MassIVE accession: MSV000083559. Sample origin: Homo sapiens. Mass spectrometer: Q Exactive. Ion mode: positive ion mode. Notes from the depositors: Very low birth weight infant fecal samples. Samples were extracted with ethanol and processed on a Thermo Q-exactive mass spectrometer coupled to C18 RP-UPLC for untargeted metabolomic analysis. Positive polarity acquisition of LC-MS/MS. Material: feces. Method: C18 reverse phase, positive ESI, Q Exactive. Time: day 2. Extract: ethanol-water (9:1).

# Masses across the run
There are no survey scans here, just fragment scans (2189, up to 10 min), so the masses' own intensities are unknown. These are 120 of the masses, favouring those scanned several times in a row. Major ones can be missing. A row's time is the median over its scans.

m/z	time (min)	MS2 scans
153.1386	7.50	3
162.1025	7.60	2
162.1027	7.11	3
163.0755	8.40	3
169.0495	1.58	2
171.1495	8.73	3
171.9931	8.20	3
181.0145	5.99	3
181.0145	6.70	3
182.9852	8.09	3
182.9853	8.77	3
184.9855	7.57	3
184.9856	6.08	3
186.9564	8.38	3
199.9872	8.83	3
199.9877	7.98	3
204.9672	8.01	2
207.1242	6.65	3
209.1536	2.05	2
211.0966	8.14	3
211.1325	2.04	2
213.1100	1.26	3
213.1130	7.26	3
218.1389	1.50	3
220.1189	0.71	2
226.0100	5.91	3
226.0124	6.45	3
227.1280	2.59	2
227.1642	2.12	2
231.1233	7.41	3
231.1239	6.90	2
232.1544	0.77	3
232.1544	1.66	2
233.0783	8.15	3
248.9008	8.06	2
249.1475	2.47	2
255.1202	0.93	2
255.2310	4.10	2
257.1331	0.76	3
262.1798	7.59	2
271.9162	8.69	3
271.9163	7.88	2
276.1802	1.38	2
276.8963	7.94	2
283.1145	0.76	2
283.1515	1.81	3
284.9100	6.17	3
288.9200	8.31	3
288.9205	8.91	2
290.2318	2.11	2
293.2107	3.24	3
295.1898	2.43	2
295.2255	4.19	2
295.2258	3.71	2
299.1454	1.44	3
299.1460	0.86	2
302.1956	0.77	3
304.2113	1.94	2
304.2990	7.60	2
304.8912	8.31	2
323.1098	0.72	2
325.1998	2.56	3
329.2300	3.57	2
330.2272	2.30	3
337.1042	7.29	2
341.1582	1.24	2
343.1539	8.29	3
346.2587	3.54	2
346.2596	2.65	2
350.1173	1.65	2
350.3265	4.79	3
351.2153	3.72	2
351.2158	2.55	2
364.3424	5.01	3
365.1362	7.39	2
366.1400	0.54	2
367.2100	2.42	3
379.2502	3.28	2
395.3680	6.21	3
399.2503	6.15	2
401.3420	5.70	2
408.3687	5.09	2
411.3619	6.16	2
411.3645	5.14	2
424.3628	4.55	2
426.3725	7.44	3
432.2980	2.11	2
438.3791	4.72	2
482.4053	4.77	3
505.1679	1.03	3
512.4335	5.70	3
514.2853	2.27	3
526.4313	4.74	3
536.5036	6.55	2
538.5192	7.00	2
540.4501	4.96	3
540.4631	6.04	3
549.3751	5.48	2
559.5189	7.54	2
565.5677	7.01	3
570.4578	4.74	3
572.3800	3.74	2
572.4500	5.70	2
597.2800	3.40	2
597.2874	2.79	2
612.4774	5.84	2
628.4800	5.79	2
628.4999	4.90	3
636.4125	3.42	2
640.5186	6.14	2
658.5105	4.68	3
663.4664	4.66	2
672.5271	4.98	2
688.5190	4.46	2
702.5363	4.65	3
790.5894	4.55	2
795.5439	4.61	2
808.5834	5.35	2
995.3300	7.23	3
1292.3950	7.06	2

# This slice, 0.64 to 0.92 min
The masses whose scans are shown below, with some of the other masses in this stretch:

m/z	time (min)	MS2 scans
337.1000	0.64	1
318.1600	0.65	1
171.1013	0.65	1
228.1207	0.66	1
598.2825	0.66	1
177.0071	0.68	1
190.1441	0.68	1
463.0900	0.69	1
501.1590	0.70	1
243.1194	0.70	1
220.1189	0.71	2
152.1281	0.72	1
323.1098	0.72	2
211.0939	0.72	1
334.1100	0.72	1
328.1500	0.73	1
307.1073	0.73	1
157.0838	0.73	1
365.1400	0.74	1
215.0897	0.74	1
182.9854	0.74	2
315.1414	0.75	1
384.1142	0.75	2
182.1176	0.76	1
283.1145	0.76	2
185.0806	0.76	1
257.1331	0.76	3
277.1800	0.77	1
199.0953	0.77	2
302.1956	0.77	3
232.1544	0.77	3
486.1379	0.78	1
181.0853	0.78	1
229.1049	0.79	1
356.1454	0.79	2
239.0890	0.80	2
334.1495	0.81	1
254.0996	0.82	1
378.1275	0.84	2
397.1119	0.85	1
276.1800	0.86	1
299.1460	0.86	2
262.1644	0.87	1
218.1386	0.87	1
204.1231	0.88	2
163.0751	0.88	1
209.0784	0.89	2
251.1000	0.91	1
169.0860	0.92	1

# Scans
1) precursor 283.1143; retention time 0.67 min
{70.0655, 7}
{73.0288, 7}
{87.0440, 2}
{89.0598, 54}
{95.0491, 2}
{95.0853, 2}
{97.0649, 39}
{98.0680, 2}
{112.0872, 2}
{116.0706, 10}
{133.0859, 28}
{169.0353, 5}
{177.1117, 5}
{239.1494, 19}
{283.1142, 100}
By mass alone: 116.0706 C5H10NO2+, 89.0598 C4H9O2+, 73.0288 C3H5O2+, 70.0655 C4H8N+. Possible markers: 89.0598 (polyethylene glycol unit). Formula candidates: C9H19N2O8+, score 0.08.

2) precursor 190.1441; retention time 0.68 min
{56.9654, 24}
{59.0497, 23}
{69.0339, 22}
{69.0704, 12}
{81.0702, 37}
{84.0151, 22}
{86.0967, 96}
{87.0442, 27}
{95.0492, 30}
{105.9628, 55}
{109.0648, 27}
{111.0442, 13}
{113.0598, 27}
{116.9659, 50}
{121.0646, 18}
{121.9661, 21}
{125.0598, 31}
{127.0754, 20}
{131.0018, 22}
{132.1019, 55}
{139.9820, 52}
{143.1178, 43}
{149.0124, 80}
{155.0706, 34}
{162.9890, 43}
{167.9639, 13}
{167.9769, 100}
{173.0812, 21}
Ion formula probably C9H20NO3+. Some main peaks are unassigned, so the spectrum may be mixed.

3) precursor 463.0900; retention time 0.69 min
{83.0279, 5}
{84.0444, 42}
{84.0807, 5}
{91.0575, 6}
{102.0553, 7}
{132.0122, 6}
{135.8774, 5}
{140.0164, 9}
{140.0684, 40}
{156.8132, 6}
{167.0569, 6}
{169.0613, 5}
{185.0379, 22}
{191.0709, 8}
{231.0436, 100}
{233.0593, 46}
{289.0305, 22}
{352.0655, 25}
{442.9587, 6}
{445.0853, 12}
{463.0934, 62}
By mass alone: 102.0553 C4H8NO2+, 84.0807 C5H10N+, 84.0444 C4H6NO+. Possible markers: 84.0444 (glutamate or glutamine fragment).

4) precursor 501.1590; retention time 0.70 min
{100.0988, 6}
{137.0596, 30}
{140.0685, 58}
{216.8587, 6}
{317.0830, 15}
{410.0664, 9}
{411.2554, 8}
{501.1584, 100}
Composition C20H30NaO13+; not identified further. A better scan would help confirm this.

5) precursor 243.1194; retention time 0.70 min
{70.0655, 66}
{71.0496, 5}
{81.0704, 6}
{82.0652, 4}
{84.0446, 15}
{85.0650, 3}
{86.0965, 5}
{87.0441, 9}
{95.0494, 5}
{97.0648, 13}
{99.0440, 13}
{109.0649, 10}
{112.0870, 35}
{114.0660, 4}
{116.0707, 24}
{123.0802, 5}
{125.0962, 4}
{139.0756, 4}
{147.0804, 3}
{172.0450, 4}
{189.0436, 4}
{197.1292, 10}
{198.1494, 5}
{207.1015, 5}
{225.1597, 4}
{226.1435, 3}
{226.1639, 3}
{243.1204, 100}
By mass alone: 87.0441 C4H7O2+, 81.0704 C6H9+, 71.0496 C4H7O+.

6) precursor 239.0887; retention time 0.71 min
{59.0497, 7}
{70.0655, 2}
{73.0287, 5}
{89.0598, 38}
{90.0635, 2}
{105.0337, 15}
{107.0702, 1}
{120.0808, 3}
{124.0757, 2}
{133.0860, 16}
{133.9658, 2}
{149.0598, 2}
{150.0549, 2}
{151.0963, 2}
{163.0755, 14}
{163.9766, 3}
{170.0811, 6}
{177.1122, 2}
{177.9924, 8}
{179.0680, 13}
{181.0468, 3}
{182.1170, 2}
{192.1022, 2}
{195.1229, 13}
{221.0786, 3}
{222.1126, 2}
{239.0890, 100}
Ion formula probably C10H16NaO5+. A better scan would help confirm this.
Assigned peaks:
  59.0497 = C3H7O+
  73.0287 = C3H5O2+
  89.0598 = C4H9O2+
  105.0337 = C7H5O+
  133.0860 = C6H13O3+
  149.0598 = C9H9O2+
  151.0963 = C6H15O4+
  163.0755 = C10H11O2+
  179.0680 = C8H12NaO3+
  181.0468 = C7H10NaO4+
  221.0786 = C10H14NaO4+
  239.0890 = C10H16NaO5+ (precursor)

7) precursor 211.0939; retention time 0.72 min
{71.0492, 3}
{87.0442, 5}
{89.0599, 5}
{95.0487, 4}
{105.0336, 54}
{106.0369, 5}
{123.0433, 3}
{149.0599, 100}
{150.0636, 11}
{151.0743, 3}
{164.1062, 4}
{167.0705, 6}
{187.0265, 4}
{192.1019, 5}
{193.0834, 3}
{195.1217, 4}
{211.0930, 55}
Composition C9H16NaO4+; not identified further. This ion alone may not settle the call.

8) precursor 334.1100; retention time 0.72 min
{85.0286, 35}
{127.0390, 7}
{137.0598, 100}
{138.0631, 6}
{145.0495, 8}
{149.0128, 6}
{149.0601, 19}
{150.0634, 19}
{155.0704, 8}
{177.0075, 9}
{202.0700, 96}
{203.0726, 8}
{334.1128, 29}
C12H17N5NaO5+; most likely C12H17N5O5 as [M+Na]+. No structure assigned. Class: Purine nucleosides.
Assigned peaks:
  85.0286 = C4H5O2+
  127.0390 = C6H7O3+
  137.0598 = C8H9O2+
  149.0601 = C9H9O2+
  150.0634 = C5H9N3NaO+
  155.0704 = C8H11O3+
  202.0700 = C7H9N5NaO+
  334.1128 = C12H17N5NaO5+ (precursor)

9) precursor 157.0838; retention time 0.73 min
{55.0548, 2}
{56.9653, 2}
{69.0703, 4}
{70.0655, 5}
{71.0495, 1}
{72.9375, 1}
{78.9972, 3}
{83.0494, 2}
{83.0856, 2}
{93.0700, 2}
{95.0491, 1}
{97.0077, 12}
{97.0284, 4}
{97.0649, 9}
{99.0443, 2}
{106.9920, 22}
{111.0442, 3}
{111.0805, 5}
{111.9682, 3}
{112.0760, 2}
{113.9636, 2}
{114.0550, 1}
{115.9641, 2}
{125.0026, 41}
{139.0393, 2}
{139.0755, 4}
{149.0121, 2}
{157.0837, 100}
Not annotated.

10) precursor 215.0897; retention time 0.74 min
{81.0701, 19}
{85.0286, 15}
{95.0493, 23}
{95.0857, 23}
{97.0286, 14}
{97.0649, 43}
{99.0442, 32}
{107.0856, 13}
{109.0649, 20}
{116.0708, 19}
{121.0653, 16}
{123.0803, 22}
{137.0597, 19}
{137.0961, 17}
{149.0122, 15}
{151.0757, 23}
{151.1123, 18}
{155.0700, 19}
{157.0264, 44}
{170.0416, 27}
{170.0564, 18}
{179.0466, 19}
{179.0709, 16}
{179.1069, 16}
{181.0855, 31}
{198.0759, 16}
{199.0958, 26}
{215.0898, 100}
By mass alone: 107.0856 C8H11+, 95.0857 C7H11+, 85.0286 C4H5O2+, 81.0701 C6H9+.

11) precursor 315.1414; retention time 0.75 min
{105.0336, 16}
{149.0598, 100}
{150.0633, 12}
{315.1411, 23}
Unknown.

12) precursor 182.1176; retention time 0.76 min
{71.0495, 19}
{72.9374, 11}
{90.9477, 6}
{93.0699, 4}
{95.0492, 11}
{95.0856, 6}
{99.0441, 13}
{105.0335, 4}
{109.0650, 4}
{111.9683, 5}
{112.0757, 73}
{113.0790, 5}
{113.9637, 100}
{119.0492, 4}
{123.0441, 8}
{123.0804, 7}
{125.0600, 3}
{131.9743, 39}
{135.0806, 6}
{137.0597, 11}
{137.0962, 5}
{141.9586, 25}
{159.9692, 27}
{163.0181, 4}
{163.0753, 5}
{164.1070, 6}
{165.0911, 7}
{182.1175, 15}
C10H16NO2+; most likely C10H15NO2 as [M+H]+. No structure assigned. Some main peaks are unassigned, so the spectrum may be mixed.

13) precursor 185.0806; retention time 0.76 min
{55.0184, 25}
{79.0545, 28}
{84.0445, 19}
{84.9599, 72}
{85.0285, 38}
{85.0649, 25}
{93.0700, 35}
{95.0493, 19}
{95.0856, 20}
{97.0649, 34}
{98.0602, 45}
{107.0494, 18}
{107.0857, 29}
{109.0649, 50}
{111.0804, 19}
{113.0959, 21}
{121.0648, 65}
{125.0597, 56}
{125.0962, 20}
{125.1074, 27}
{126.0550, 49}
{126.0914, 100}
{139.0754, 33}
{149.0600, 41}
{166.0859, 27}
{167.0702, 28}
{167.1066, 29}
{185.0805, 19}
Composition C9H13O4+; not identified further.
Assigned peaks:
  55.0184 = C3H3O+
  79.0545 = C6H7+
  85.0285 = C4H5O2+
  85.0649 = C5H9O+
  93.0700 = C7H9+
  95.0493 = C6H7O+
  95.0856 = C7H11+
  97.0649 = C6H9O+
  107.0494 = C7H7O+
  107.0857 = C8H11+
  109.0649 = C7H9O+
  111.0804 = C7H11O+
  113.0959 = C7H13O+
  121.0648 = C8H9O+
  125.0597 = C7H9O2+
  139.0754 = C8H11O2+
  149.0600 = C9H9O2+
  167.0702 = C9H11O3+
  185.0805 = C9H13O4+ (precursor)

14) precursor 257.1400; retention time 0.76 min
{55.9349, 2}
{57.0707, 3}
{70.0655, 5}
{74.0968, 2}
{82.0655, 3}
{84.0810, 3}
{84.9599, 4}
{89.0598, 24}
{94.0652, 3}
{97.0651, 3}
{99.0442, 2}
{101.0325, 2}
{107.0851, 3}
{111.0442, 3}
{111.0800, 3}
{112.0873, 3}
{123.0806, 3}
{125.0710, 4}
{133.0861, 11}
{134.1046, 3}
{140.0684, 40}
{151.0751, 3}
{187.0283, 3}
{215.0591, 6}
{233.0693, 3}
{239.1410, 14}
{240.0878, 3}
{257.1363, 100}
By mass alone: 107.0851 C8H11+, 94.0652 C6H8N+, 89.0598 C4H9O2+, 84.0810 C5H10N+, 82.0655 C5H8N+, 74.0968 C4H12N+, 70.0655 C4H8N+, 57.0707 C4H9+. Possible markers: 89.0598 (polyethylene glycol unit).

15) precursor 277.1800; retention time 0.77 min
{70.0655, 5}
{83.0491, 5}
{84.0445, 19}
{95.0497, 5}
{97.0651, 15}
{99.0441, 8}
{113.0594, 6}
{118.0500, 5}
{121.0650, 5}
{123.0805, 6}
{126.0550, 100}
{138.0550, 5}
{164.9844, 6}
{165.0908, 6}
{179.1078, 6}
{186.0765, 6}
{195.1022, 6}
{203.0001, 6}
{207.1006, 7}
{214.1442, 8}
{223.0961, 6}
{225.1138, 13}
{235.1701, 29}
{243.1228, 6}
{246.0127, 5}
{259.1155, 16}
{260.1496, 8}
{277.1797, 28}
Ion formula probably C17H25O3+. Some main peaks are unassigned, so the spectrum may be mixed.

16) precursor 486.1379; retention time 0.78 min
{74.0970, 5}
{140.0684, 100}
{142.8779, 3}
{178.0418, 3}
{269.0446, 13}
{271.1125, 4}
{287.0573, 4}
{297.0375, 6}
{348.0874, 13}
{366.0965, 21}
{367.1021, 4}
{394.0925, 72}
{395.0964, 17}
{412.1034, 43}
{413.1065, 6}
By mass alone: 74.0970 C4H12N+. Formula candidates: C22H25NNaO10+, score 0.35.

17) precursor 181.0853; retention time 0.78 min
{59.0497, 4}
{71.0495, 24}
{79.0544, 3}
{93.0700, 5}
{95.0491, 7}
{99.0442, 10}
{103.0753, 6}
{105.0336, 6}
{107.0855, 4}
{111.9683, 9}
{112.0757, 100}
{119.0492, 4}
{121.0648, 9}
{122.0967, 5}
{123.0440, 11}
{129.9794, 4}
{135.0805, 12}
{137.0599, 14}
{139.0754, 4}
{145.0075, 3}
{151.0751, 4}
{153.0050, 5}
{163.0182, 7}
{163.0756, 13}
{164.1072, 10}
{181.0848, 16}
Composition C10H13O3+; not identified further. A better scan would help confirm this. Some main peaks are unassigned, so the spectrum may be mixed.

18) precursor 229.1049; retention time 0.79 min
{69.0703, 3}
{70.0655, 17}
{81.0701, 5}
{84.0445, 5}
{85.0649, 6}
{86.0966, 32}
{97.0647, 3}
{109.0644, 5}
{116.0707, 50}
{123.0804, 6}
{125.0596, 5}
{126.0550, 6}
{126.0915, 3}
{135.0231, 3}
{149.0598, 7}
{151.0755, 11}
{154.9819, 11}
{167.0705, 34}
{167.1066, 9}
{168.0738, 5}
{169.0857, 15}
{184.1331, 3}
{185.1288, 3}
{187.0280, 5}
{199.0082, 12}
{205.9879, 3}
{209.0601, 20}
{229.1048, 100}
By mass alone: 86.0966 C5H12N+, 84.0445 C4H6NO+, 70.0655 C4H8N+, 69.0703 C5H9+. Possible markers: 86.0966 (leucine or isoleucine immonium), 70.0655 (proline immonium).

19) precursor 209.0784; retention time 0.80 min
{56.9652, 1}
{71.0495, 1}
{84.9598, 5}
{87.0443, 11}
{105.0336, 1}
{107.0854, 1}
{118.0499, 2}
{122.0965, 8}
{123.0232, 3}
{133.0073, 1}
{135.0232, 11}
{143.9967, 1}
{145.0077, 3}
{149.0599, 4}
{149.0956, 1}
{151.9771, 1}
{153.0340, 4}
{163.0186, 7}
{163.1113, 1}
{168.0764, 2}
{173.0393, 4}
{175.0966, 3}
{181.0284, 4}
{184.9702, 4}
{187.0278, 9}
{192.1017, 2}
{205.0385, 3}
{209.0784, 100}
Ion formula probably C9H14NaO4+.

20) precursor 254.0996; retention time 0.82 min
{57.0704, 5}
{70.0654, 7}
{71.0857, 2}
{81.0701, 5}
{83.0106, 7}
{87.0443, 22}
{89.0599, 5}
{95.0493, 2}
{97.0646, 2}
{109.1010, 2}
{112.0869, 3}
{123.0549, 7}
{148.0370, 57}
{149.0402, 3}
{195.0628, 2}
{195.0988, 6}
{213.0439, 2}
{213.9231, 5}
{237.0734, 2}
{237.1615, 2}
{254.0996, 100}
Ion formula probably C10H17NNaO5+. This ion alone may not settle the call.
Assigned peaks:
  57.0704 = C4H9+
  70.0654 = C4H8N+
  81.0701 = C6H9+
  83.0106 = C2H4NaO2+
  87.0443 = C4H7O2+
  89.0599 = C4H9O2+
  109.1010 = C8H13+
  148.0370 = C6H7NNaO2+
  195.0988 = C9H16NaO3+
  237.0734 = C10H14NaO5+
  254.0996 = C10H17NNaO5+ (precursor)

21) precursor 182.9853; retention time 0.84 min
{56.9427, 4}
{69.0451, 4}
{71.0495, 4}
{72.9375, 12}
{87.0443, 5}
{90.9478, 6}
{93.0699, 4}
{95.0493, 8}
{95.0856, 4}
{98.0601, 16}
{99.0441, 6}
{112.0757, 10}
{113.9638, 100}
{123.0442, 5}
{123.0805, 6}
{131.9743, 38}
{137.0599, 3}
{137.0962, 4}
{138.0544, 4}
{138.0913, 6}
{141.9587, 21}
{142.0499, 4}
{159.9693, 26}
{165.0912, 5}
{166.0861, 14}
Reads as iron adduct ion (FeC5H7N2O2+). A better scan would help confirm this.

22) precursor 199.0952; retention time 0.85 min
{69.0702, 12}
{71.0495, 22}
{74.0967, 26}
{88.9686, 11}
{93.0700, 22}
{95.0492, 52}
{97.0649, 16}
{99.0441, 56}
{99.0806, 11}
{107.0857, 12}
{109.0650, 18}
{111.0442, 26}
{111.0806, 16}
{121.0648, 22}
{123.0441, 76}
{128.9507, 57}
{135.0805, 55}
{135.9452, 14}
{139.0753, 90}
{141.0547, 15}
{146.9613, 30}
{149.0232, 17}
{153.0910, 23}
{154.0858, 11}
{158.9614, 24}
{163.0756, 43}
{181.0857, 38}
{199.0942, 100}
Losses from the precursor: H2O to 181.0857. By mass alone: 107.0857 C8H11+, 93.0700 C7H9+, 69.0702 C5H9+.

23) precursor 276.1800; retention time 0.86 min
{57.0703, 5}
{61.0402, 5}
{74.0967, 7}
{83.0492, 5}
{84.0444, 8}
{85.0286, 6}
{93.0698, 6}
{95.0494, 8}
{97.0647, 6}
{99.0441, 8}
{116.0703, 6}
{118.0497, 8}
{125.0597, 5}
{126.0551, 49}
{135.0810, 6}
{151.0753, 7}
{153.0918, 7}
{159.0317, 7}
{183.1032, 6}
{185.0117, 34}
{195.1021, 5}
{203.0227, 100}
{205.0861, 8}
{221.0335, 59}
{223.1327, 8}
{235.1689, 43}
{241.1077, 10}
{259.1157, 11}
Ion formula probably C13H26NO5+. A better scan would help confirm this. Some main peaks are unassigned, so the spectrum may be mixed.

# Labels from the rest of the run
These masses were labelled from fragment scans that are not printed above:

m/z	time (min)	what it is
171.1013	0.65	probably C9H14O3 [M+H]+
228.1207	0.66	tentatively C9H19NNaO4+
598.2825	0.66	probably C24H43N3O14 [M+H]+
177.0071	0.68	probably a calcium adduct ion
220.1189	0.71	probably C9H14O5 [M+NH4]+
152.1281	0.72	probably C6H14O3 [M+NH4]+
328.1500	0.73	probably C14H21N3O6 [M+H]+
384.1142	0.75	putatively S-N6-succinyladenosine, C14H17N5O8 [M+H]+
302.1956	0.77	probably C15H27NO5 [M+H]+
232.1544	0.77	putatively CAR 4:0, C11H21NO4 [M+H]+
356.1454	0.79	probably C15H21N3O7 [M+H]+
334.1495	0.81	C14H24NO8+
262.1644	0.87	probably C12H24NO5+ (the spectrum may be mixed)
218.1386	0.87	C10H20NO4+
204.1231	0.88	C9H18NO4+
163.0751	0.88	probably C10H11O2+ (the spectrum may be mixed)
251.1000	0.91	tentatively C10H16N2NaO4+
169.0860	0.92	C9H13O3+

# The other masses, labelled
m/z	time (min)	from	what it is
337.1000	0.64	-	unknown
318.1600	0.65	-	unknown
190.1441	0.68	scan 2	tentatively C9H20NO3+ (the spectrum may be mixed)
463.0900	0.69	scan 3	unknown
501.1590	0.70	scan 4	probably C20H30NaO13+
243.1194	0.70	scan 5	unknown
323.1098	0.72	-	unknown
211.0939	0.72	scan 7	probably C9H16NaO4+
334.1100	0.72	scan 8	probably C12H17N5O5 [M+Na]+
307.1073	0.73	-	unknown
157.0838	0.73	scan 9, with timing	probably [M+Na]+ of the molecule that gives 152.1281 (C6H14O3)
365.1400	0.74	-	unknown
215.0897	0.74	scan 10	unknown
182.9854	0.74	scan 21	probably an iron adduct ion
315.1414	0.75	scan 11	unknown
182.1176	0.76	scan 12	probably C10H15NO2 [M+H]+ (the spectrum may be mixed)
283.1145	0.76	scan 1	unknown
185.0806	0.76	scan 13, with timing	probably [M+H-H2O]+ of the molecule that gives 220.1189 (C9H14O5)
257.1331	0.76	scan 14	unknown
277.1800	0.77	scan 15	tentatively C17H25O3+ (the spectrum may be mixed)
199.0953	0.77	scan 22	unknown
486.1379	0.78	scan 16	unknown
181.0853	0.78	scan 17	probably C10H13O3+ (the spectrum may be mixed)
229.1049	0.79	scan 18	unknown
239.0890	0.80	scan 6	tentatively C10H16NaO5+
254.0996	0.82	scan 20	tentatively C10H17NNaO5+
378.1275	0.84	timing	probably [M+Na]+ of the molecule that gives 356.1454 (C15H21N3O7)
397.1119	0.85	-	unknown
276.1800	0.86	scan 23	tentatively C13H26NO5+ (the spectrum may be mixed)
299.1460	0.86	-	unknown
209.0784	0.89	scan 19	tentatively C9H14NaO4+

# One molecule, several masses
- At 0.71 min, 2 masses probably come from one molecule, C9H14O5: 220.1189 [M+NH4]+ and 185.0806 [M+H-H2O]+.
- At 0.72 min, 2 masses probably come from one molecule, C6H14O3: 152.1281 [M+NH4]+ and 157.0838 [M+Na]+.
- At 0.79 min, 2 masses probably come from one molecule, C15H21N3O7: 356.1454 [M+H]+ and 378.1275 [M+Na]+.